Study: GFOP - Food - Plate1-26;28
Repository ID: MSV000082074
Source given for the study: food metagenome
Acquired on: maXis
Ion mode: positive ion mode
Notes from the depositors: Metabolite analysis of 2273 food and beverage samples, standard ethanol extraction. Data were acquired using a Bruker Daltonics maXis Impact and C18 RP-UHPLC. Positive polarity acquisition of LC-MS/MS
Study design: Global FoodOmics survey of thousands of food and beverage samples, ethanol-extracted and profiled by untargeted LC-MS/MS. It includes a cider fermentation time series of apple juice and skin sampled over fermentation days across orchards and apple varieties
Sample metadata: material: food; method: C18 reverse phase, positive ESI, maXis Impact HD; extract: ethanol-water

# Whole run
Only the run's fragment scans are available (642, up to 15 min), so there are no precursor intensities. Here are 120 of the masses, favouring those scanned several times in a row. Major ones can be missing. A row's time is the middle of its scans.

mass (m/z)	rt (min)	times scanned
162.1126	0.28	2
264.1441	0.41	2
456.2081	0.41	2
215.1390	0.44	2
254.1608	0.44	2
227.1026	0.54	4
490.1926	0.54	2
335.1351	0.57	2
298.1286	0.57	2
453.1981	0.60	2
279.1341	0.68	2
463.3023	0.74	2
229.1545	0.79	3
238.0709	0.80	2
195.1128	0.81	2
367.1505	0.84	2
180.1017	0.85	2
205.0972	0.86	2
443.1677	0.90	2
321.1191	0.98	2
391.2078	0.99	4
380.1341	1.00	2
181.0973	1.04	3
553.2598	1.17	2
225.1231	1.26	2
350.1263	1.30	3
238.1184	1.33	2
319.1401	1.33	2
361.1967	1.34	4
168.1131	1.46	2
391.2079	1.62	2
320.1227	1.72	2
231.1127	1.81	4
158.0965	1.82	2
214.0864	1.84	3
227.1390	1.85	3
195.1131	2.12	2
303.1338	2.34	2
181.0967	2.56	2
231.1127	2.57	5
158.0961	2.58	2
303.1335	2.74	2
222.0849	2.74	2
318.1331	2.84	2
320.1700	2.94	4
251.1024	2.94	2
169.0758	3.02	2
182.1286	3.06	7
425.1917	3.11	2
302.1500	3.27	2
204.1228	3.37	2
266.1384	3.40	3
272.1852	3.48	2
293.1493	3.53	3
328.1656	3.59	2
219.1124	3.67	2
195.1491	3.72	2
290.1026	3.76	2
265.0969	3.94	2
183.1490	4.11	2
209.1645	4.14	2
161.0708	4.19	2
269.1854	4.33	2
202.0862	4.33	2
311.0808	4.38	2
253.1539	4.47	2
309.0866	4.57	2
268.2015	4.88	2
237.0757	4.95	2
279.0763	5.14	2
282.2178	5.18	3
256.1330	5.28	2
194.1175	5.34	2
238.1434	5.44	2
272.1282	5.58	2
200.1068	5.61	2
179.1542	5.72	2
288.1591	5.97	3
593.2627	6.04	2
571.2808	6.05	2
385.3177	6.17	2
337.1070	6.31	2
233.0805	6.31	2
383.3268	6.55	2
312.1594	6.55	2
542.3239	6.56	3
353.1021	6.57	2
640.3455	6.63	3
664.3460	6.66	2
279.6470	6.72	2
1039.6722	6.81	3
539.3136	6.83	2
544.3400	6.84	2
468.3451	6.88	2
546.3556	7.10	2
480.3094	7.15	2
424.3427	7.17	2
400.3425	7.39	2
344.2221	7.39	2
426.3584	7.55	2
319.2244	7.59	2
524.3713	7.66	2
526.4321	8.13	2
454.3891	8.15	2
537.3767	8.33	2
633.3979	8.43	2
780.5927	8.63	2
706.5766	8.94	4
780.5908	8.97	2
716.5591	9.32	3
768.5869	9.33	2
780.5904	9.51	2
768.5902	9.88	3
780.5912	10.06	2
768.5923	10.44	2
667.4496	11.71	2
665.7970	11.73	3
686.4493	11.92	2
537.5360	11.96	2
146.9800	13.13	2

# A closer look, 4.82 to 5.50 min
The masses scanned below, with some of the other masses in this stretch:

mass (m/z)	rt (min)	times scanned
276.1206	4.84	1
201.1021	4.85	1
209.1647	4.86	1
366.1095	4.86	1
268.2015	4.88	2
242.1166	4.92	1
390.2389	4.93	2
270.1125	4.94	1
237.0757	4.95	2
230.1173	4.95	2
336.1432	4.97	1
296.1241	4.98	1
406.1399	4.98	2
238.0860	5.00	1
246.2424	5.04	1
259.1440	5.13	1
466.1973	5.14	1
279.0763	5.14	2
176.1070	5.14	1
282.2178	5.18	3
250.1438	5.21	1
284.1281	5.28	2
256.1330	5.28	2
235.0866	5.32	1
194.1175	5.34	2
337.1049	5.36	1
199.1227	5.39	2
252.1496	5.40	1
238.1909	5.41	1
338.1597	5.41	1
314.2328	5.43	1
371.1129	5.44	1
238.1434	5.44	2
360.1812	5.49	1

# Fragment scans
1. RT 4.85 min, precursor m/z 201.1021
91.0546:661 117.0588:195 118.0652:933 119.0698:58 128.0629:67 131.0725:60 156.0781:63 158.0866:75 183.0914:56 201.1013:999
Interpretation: Ion C12H13N2O+, likely [M+H]+ of C12H12N2O; structure open.
Fragment ions:
- 201.1013 precursor
- 183.0914 C12H11N2+ (H2O lost)
- 118.0652 C8H8N+ (C4H5NO lost)
- 91.0546 C7H7+
Candidates for C12H12N2O [M+H]+, with the chance of each:
- 4-benzylidene-2-ethyl-1H-imidazol-5-one, CCC1=NC(=Cc2ccccc2)C(=O)N1: 0.34
- 2-benzylidene-5-methyliminopyrrolidin-3-one, CN=C1CC(=O)C(=Cc2ccccc2)N1: 0.12
- 5-benzylidene-2,3-dimethylimidazol-4-one, CC1=NC(=Cc2ccccc2)C(=O)N1C: 0.05
- none of these: 0.49

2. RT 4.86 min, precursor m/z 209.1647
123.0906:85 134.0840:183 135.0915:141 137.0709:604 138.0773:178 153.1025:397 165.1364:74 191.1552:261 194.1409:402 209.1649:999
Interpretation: Ion C12H21N2O+, likely [M+H]+ of C12H20N2O; structure open.
Fragment ions:
- 209.1649 precursor
- 194.1409 C11H18N2O+•
- 191.1552 C12H19N2+ (H2O lost)
- 153.1025 C8H13N2O+ (C4H8 lost)
- 137.0709 C7H9N2O+ (C5H12 lost)
- 135.0915 C8H11N2+ (C4H10O lost)
- 134.0840 C8H10N2+•
Candidates for C12H20N2O [M+H]+, with the chance of each:
- 5-Isobutyl-2-isopropyl-3-methoxypyrazine, COc1nc(CC(C)C)cnc1C(C)C: 0.22
- 5-sec-Butyl-2-isopropyl-3-methoxypyrazine, CCC(C)c1cnc(C(C)C)c(OC)n1: 0.17
- none of these: 0.61

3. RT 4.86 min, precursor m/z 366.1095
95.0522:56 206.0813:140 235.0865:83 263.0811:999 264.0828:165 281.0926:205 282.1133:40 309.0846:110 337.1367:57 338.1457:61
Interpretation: Ion C19H16N3O5+, likely [M+H]+ of C19H15N3O5; structure open.
Fragment ions:
- 282.1133 C17H16NO3+ (C2N2O2 lost)
- 281.0926 C16H13N2O3+ (C3H3NO2 lost)
- 263.0811 C16H11N2O2+
- 235.0865 C15H11N2O+
- 206.0813 C11H12NO3+
Candidates for C19H15N3O5 [M+H]+, with the chance of each:
- O=C(O)CNC(=O)c1cc2c([nH]c3ccccc32)c(-c2ccc(CO)o2)n1 (in silico): 0.18
- none of these: 0.82

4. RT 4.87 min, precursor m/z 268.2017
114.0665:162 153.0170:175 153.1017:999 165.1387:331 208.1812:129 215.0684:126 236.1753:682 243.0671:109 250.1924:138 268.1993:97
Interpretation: Mass differences fit H2O to 250.1924, CH4O to 236.1753, C2H4O2 to 208.1812. Formula candidates: C14H26N3O2+ 0.85. The first would be C14H25N3O2 as [M+H]+. Under C14H26N3O2+: peaks explained: 250.1924 C14H24N3O+, 236.1753 C13H22N3O+, 208.1812 C12H22N3+, 165.1387 C10H17N2+, 153.1017 C8H13N2O+, 114.0665 C4H8N3O+. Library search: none.

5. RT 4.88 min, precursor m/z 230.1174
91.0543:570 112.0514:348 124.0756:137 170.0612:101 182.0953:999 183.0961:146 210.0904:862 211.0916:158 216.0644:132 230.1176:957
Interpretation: Tentative composition C14H16NO2+.

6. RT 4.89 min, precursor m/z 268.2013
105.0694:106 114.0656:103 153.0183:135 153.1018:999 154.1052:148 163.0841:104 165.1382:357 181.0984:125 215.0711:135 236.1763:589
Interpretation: Mass differences fit CH4O to 236.1763. Formula candidates: C14H26N3O2+ 0.51. The first would be C14H25N3O2 as [M+H]+. Under C14H26N3O2+: fragments: 236.1763 C13H22N3O+, 165.1382 C10H17N2+, 153.1018 C8H13N2O+, 114.0656 C4H8N3O+, 105.0694 C8H9+. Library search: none.

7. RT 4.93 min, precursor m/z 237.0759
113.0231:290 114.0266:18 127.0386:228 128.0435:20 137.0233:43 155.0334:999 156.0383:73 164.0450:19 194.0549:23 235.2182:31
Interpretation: Formula candidates: C12H13O5+ 0.95. The first would be C12H12O5 as [M+H]+. Under C12H13O5+: peaks explained: 155.0334 C7H7O4+, 137.0233 C7H5O3+, 127.0386 C6H7O3+, 113.0231 C5H5O3+. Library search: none.

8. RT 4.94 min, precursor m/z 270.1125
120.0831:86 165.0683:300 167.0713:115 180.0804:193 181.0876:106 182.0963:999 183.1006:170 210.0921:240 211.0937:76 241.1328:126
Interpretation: Tentative composition C16H16NO3+. Another ion of the same compound would help confirm this.
Fragment ions:
- 210.0921 C14H12NO+ (C2H4O2 lost)
- 182.0963 C13H12N+ (C3H4O3 lost)
- 180.0804 C13H10N+ (C3H6O3 lost)
- 167.0713 C9H11O3+

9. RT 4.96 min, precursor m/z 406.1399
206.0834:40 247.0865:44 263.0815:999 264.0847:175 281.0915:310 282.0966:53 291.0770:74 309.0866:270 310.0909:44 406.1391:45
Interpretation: Ion C22H20N3O5+, likely [M+H]+ of C22H19N3O5; structure open.
Fragment ions:
- 406.1391 precursor
- 309.0866 C17H13N2O4+ (C5H7NO lost)
- 291.0770 C17H11N2O3+
- 281.0915 C16H13N2O3+
- 263.0815 C16H11N2O2+
- 247.0865 C16H11N2O+
Candidates for C22H19N3O5 [M+H]+, with the chance of each:
- O=C(O)C1CCCN1C(=O)c1cc2c([nH]c3ccccc32)c(-c2ccc(CO)o2)n1 (in silico): 0.21
- none of these: 0.79

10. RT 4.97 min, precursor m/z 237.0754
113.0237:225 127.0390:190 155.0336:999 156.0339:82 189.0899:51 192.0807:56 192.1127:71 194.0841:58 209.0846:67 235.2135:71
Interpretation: Formula candidates: C12H13O5+ 0.65. The first would be C12H12O5 as [M+H]+. Under C12H13O5+: assigned ions: 155.0336 C7H7O4+, 127.0390 C6H7O3+, 113.0237 C5H5O3+. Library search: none.

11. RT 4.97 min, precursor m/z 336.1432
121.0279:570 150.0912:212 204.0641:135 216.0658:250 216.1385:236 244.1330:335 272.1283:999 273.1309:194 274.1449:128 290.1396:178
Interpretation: Mass differences fit CH2O2 + H2O to 272.1283. Formula candidates: C17H22NO6+ 0.56. The first would be C17H21NO6 as [M+H]+. Under C17H22NO6+: fragment formulas: 290.1396 C16H20NO4+, 274.1449 C16H20NO3+, 272.1283 C16H18NO3+, 244.1330 C15H18NO2+, 216.1385 C14H18NO+, 216.0658 C12H10NO3+, 150.0912 C9H12NO+, 121.0279 C7H5O2+. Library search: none.

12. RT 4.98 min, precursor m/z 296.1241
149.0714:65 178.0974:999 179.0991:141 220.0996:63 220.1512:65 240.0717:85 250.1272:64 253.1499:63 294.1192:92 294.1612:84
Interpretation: Tentative composition C13H18N3O5+. Likely class: Carboxylic acids and derivatives.
Fragment ions:
- 178.0974 C9H12N3O+
- 149.0714 C8H9N2O+
Candidates for C13H17N3O5 [M+H]+, with the chance of each:
- CC(O)C(=O)NC(Cc1ccc(NC(N)=O)cc1)C(=O)O (in silico): 0.11
- none of these: 0.89

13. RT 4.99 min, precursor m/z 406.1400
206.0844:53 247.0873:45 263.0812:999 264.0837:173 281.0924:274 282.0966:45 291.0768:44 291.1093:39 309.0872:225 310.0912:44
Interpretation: Ion C22H20N3O5+, likely [M+H]+ of C22H19N3O5; structure open.
Fragment ions:
- 309.0872 C17H13N2O4+ (C5H7NO lost)
- 291.0768 C17H11N2O3+
- 281.0924 C16H13N2O3+
- 263.0812 C16H11N2O2+
- 247.0873 C16H11N2O+
Candidates for C22H19N3O5 [M+H]+, with the chance of each:
- O=C(O)C1CCCN1C(=O)c1cc2c([nH]c3ccccc32)c(-c2ccc(CO)o2)n1 (in silico): 0.21
- none of these: 0.79

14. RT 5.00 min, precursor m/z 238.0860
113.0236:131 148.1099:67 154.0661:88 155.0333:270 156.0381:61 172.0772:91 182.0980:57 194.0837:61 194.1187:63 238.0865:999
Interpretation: No confident formula. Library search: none.

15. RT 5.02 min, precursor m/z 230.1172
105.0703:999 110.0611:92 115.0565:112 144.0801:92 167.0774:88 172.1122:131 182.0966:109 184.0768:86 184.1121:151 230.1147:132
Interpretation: Composition C14H16NO2+; not identified further.
Fragment ions:
- 184.1121 C13H14N+ (CH2O2 lost)
- 182.0966 C13H12N+ (CH4O2 lost)
- 172.1122 C12H14N+ (C2H2O2 lost)
- 144.0801 C10H10N+ (C4H6O2 lost)
- 110.0611 C6H8NO+
- 105.0703 C8H9+
Candidates for C14H15NO2 [M+H]+, with the chance of each:
- O=C(CO)c1cccn1CCc1ccccc1 (in silico): 0.10
- O=C1C=CCCN1C(=O)CCc1ccccc1: 0.03
- none of these: 0.87

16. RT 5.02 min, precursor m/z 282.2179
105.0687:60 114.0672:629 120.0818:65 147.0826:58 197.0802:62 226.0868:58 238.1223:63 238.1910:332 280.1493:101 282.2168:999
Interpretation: Tentative composition C15H28N3O2+.
Fragment ions:
- 282.2168 precursor
- 238.1910 C13H24N3O+ (C2H4O lost)
- 120.0818 C8H10N+

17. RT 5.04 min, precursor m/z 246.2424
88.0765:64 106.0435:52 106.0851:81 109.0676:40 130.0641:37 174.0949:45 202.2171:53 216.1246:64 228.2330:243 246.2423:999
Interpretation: Composition C14H32NO2+; not identified further.

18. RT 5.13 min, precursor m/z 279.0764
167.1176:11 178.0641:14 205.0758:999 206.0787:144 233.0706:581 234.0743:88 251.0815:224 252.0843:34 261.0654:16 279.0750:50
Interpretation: Ion C16H11N2O3+, likely [M+H]+ of C16H10N2O3; structure open.
Fragment ions:
- 279.0750 precursor
- 251.0815 C15H11N2O2+ (CO lost)
- 233.0706 C15H9N2O+ (CH2O2 lost)
- 205.0758 C14H9N2+ (C2H2O3 lost)
Candidates for C16H10N2O3 [M+H]+, with the chance of each:
- 1-(furan-3-yl)-9H-pyrido[3,4-b]indole-3-carboxylic acid, O=C(O)c1cc2c([nH]c3ccccc32)c(-c2ccoc2)n1: 0.17
- Dehydroxymethylflazine, O=C(O)c1cc2c([nH]c3ccccc32)c(-c2ccco2)n1: 0.15
- none of these: 0.68

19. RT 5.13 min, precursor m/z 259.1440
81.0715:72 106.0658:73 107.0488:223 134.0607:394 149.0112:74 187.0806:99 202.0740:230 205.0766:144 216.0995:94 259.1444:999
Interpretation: Ion C15H19N2O2+, likely [M+H]+ of C15H18N2O2; structure open.

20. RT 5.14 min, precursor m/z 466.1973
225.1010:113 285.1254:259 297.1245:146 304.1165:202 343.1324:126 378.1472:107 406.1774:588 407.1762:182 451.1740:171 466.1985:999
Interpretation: Ion C25H28N3O6+, likely [M+H]+ of C25H27N3O6; structure open.
Fragment ions:
- 466.1985 precursor
- 451.1740 C24H25N3O6+•
- 406.1774 C23H24N3O4+ (C2H4O2 lost)
- 378.1472 C23H22O5+•
- 343.1324 C23H19O3+
- 297.1245 C17H17N2O3+
- 285.1254 C19H15N3+•
Candidates for C25H27N3O6 [M+H]+, with the chance of each:
- Uroerythrin, C=CC1=C(C)C(=O)N=C1C=c1[nH]c(=Cc2[nH]c(O)c(C)c2CCC(=O)O)c(CCC(=O)O)c1C: 0.32
- C=CC1=C(C)C(=Cc2[nH]c(C=C3NC(=O)C(C)=C3CCC(=O)O)c(CCC(=O)O)c2C)NC1=O: 0.10
- C=CC1=C(C)C(=O)NC1=Cc1[nH]c(C=C2NC(=O)C(C)=C2CCC(=O)O)c(CCC(=O)O)c1C: 0.09
- C=CC1=C(C)C(C=c2[nH]c(=Cc3[nH]c(O)c(C)c3CCC(=O)O)c(CCC(=O)O)c2C)=NC1=O: 0.07
- C=Cc1c(C=c2[nH]c(=CC3=NC(=O)C(C)=C3CCC(=O)O)c(CCC(=O)O)c2C)[nH]c(O)c1C: 0.04
- none of these: 0.38

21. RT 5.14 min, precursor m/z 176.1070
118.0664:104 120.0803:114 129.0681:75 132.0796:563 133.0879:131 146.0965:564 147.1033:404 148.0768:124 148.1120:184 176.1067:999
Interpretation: Tentative composition C11H14NO+. The call may need more than this one scan.

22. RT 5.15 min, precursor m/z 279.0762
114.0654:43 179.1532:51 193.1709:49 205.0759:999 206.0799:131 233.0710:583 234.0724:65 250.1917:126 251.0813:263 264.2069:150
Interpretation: Ion C16H11N2O3+, likely [M+H]+ of C16H10N2O3; structure open. This scan alone may not settle the call.
Fragment ions:
- 251.0813 C15H11N2O2+ (CO lost)
- 233.0710 C15H9N2O+ (CH2O2 lost)
- 205.0759 C14H9N2+ (C2H2O3 lost)
Candidates for C16H10N2O3 [M+H]+, with the chance of each:
- 1-(furan-3-yl)-9H-pyrido[3,4-b]indole-3-carboxylic acid, O=C(O)c1cc2c([nH]c3ccccc32)c(-c2ccoc2)n1: 0.31
- Dehydroxymethylflazine, O=C(O)c1cc2c([nH]c3ccccc32)c(-c2ccco2)n1: 0.07
- 11-oxo-5,10-dihydroindolo[3,2-b]quinoline-9-carboxylic acid, O=C(O)c1cccc2c1[nH]c1c(=O)c3ccccc3[nH]c12: 0.05
- O=C(O)c1ccnc2cc(-c3cc4ccccc4o3)[nH]c12: 0.04
- none of these: 0.53

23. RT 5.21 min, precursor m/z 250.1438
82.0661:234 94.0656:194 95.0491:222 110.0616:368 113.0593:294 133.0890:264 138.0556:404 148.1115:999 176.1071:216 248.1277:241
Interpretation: Composition C14H20NO3+; not identified further.
Fragment ions:
- 176.1071 C11H14NO+ (C3H6O2 lost)
- 148.1115 C10H14N+
- 138.0556 C7H8NO2+
- 133.0890 C9H11N+•
- 113.0593 C6H9O2+
- 95.0491 C6H7O+
- 94.0656 C6H8N+
- 82.0661 C5H8N+

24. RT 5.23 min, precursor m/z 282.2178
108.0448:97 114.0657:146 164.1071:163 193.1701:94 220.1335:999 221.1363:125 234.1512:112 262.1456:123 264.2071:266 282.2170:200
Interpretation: Tentative composition C15H28N3O2+. This scan alone may not settle the call. Much of the strong signal is not assigned to this ion.

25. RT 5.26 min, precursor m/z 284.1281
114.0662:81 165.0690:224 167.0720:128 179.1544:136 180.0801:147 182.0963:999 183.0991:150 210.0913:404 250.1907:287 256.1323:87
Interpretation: Formula candidates: C17H18NO3+ 0.55. Under C17H18NO3+: assigned ions: 256.1323 C16H18NO2+, 210.0913 C14H12NO+, 182.0963 C13H12N+, 180.0801 C13H10N+, 165.0690 C13H9+. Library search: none.

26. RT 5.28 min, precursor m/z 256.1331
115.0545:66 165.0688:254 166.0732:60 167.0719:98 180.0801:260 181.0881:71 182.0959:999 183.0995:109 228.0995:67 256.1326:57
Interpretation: Tentative composition C16H18NO2+. The call may need more than this one scan.
Fragment ions:
- 256.1326 precursor
- 182.0959 C13H12N+ (C3H6O2 lost)
- 180.0801 C13H10N+ (C3H8O2 lost)
- 115.0545 C9H7+

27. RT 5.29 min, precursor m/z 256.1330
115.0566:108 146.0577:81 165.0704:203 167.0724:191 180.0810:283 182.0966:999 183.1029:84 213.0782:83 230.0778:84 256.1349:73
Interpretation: Ion C16H18NO2+, likely [M+H]+ of C16H17NO2; structure open.
Fragment ions:
- 256.1349 precursor
- 182.0966 C13H12N+ (C3H6O2 lost)
- 180.0810 C13H10N+ (C3H8O2 lost)
- 167.0724 C12H9N+•
- 165.0704 C13H9+ (C3H9NO2 lost)

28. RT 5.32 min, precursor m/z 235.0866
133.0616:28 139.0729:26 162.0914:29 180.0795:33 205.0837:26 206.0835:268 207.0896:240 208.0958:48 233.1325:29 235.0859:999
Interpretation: Tentative composition C15H11N2O+. The call may need more than this one scan.

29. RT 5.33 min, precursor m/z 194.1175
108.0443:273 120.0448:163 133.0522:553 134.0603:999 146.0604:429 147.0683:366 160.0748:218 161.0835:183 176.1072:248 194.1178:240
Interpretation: Ion C11H16NO2+, likely [M+H]+ of C11H15NO2; structure open.
Fragment ions:
- 194.1178 precursor
- 176.1072 C11H14NO+ (H2O lost)
- 161.0835 C10H11NO+•
- 160.0748 C10H10NO+
- 147.0683 C9H9NO+•
- 146.0604 C9H8NO+
- 134.0603 C8H8NO+ (C3H8O lost)
- 133.0522 C8H7NO+•
- 120.0448 C7H6NO+ (C4H10O lost)
- 108.0443 C6H6NO+ (C5H10O lost)

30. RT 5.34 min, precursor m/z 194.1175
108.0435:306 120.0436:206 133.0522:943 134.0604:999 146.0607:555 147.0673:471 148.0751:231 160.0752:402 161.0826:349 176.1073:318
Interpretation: Ion C11H16NO2+, likely [M+H]+ of C11H15NO2; structure open.
Fragment ions:
- 176.1073 C11H14NO+ (H2O lost)
- 160.0752 C10H10NO+
- 148.0751 C9H10NO+ (C2H6O lost)
- 147.0673 C9H9NO+•
- 146.0607 C9H8NO+
- 134.0604 C8H8NO+ (C3H8O lost)
- 133.0522 C8H7NO+•
- 120.0436 C7H6NO+ (C4H10O lost)
- 108.0435 C6H6NO+ (C5H10O lost)

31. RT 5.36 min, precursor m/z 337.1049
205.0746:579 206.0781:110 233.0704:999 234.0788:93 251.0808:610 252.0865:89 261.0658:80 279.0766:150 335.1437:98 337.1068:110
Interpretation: Tentative composition C18H18NaO5+. Another ion of the same compound would help confirm this. Much of the strong signal is not assigned to this ion.

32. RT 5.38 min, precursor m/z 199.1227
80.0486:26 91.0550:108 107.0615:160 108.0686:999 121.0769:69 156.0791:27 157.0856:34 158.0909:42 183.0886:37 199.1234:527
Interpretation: Ion C13H15N2+, likely [M+H]+ of C13H14N2; structure open.
Fragment ions:
- 199.1234 precursor
- 121.0769 C7H9N2+ (C6H6 lost)
- 108.0686 C6H8N2+•
- 91.0550 C7H7+

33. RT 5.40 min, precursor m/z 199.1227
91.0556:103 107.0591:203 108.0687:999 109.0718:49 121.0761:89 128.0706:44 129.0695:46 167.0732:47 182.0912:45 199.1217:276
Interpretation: Ion C13H15N2+, likely [M+H]+ of C13H14N2; structure open.
Fragment ions:
- 199.1217 precursor
- 129.0695 C10H9+ (C3H6N2 lost)
- 121.0761 C7H9N2+ (C6H6 lost)
- 108.0687 C6H8N2+•

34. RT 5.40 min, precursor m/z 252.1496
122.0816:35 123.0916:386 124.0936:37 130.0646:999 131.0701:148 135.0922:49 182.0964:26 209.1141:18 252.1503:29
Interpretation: Ion C16H18N3+, likely [M+H]+ of C16H17N3; structure open. Likely class: Indoles and derivatives.
Fragment ions:
- 252.1503 precursor
- 135.0922 C8H11N2+
- 130.0646 C9H8N+
- 123.0916 C7H11N2+

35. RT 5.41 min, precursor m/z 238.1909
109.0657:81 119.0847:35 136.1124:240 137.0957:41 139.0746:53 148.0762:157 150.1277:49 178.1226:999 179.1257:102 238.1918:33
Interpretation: Small ions: 136.1124 C9H14N+. Formula candidates: C13H24N3O+ 0.23. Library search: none.

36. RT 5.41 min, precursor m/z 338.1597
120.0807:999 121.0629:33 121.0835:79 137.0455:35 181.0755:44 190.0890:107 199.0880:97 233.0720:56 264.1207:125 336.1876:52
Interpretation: Tentative composition C17H24NO6+.
Fragment ions:
- 120.0807 C8H10N+

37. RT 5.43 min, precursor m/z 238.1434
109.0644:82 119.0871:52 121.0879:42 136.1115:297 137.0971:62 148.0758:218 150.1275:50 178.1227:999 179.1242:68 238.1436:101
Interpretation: Ion C13H20NO3+, likely [M+H]+ of C13H19NO3; structure open.
Fragment ions:
- 238.1436 precursor
- 178.1227 C11H16NO+ (C2H4O2 lost)
- 150.1275 C10H16N+ (C3H4O3 lost)
- 148.0758 C9H10NO+ (C4H10O2 lost)
- 137.0971 C9H13O+
- 136.1115 C9H14N+
- 109.0644 C7H9O+

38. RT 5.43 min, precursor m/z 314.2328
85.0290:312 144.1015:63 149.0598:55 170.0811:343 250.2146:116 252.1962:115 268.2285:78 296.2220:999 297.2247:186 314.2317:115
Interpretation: Composition C17H32NO4+; not identified further.
Fragment ions:
- 314.2317 precursor
- 296.2220 C17H30NO3+ (H2O lost)
- 252.1962 C15H26NO2+ (C2H6O2 lost)
- 170.0811 C8H12NO3+
- 149.0598 C9H9O2+
- 144.1015 C7H14NO2+
- 85.0290 C4H5O2+

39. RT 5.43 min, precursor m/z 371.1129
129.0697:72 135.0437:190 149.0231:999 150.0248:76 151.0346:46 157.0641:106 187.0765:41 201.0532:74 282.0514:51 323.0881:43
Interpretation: Ion C20H19O7+, likely [M+H]+ of C20H18O7; structure open. Likely class: Furanoid lignans.
Fragment ions:
- 157.0641 C11H9O+
- 149.0231 C8H5O3+
- 135.0437 C8H7O2+
- 129.0697 C10H9+
Candidates for C20H18O7 [M+H]+, with the chance of each:
- Sesaminone, O=C(c1ccc2c(c1)OCO2)C1COC(c2ccc3c(c2)OCO3)C1CO: 0.15
- 4-Hydroxysesamin, OC1OC(c2ccc3c(c2)OCO3)C2COC(c3ccc4c(c3)OCO4)C12: 0.09
- paulownin, OC12COC(c3ccc4c(c3)OCO4)C1COC2c1ccc2c(c1)OCO2: 0.07
- OC1OCC2C(c3ccc4c(c3)OCO4)OC(c3ccc4c(c3)OCO4)C12: 0.03
- OC1(c2ccc3c(c2)OCO3)OCC2C(c3ccc4c(c3)OCO4)OCC21 (in silico): 0.03
- none of these: 0.63

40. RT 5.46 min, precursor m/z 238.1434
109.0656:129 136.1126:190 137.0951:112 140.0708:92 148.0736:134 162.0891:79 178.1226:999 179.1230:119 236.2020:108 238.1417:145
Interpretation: Ion C13H20NO3+, likely [M+H]+ of C13H19NO3; structure open. This scan alone may not settle the call.
Fragment ions:
- 238.1417 precursor
- 178.1226 C11H16NO+ (C2H4O2 lost)
- 140.0708 C7H10NO2+ (C6H10O lost)
- 136.1126 C9H14N+
- 109.0656 C7H9O+

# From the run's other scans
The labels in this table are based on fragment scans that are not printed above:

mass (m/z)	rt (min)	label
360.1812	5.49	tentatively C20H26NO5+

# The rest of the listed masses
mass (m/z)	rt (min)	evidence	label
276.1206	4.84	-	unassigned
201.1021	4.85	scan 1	probably C12H12N2O [M+H]+
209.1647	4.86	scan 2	probably C12H20N2O [M+H]+
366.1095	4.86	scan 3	probably C19H15N3O5 [M+H]+
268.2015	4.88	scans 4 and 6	unassigned
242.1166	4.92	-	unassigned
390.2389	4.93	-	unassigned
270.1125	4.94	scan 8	tentatively C16H16NO3+
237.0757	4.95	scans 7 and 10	unassigned
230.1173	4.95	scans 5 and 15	tentatively C14H16NO2+
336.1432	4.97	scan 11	unassigned
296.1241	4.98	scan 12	tentatively C13H18N3O5+
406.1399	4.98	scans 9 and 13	probably C22H19N3O5 [M+H]+
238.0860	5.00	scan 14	unassigned
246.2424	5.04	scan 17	probably C14H32NO2+
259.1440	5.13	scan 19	probably C15H18N2O2 [M+H]+
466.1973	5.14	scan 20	probably C25H27N3O6 [M+H]+
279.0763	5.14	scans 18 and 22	probably C16H10N2O3 [M+H]+
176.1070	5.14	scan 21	tentatively C11H14NO+
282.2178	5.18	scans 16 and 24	tentatively C15H28N3O2+
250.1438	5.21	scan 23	C14H20NO3+
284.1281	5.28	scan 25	unassigned
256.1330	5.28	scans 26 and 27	probably C16H17NO2 [M+H]+
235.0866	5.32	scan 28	tentatively C15H11N2O+
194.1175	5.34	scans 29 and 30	probably C11H15NO2 [M+H]+
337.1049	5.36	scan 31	tentatively C18H18NaO5+ (the spectrum may be mixed)
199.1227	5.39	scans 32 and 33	probably C13H14N2 [M+H]+
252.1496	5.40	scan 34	probably C16H17N3 [M+H]+
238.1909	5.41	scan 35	unassigned
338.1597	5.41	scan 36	tentatively C17H24NO6+
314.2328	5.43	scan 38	C17H32NO4+
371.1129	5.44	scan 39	probably C20H18O7 [M+H]+
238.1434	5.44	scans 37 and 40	probably C13H19NO3 [M+H]+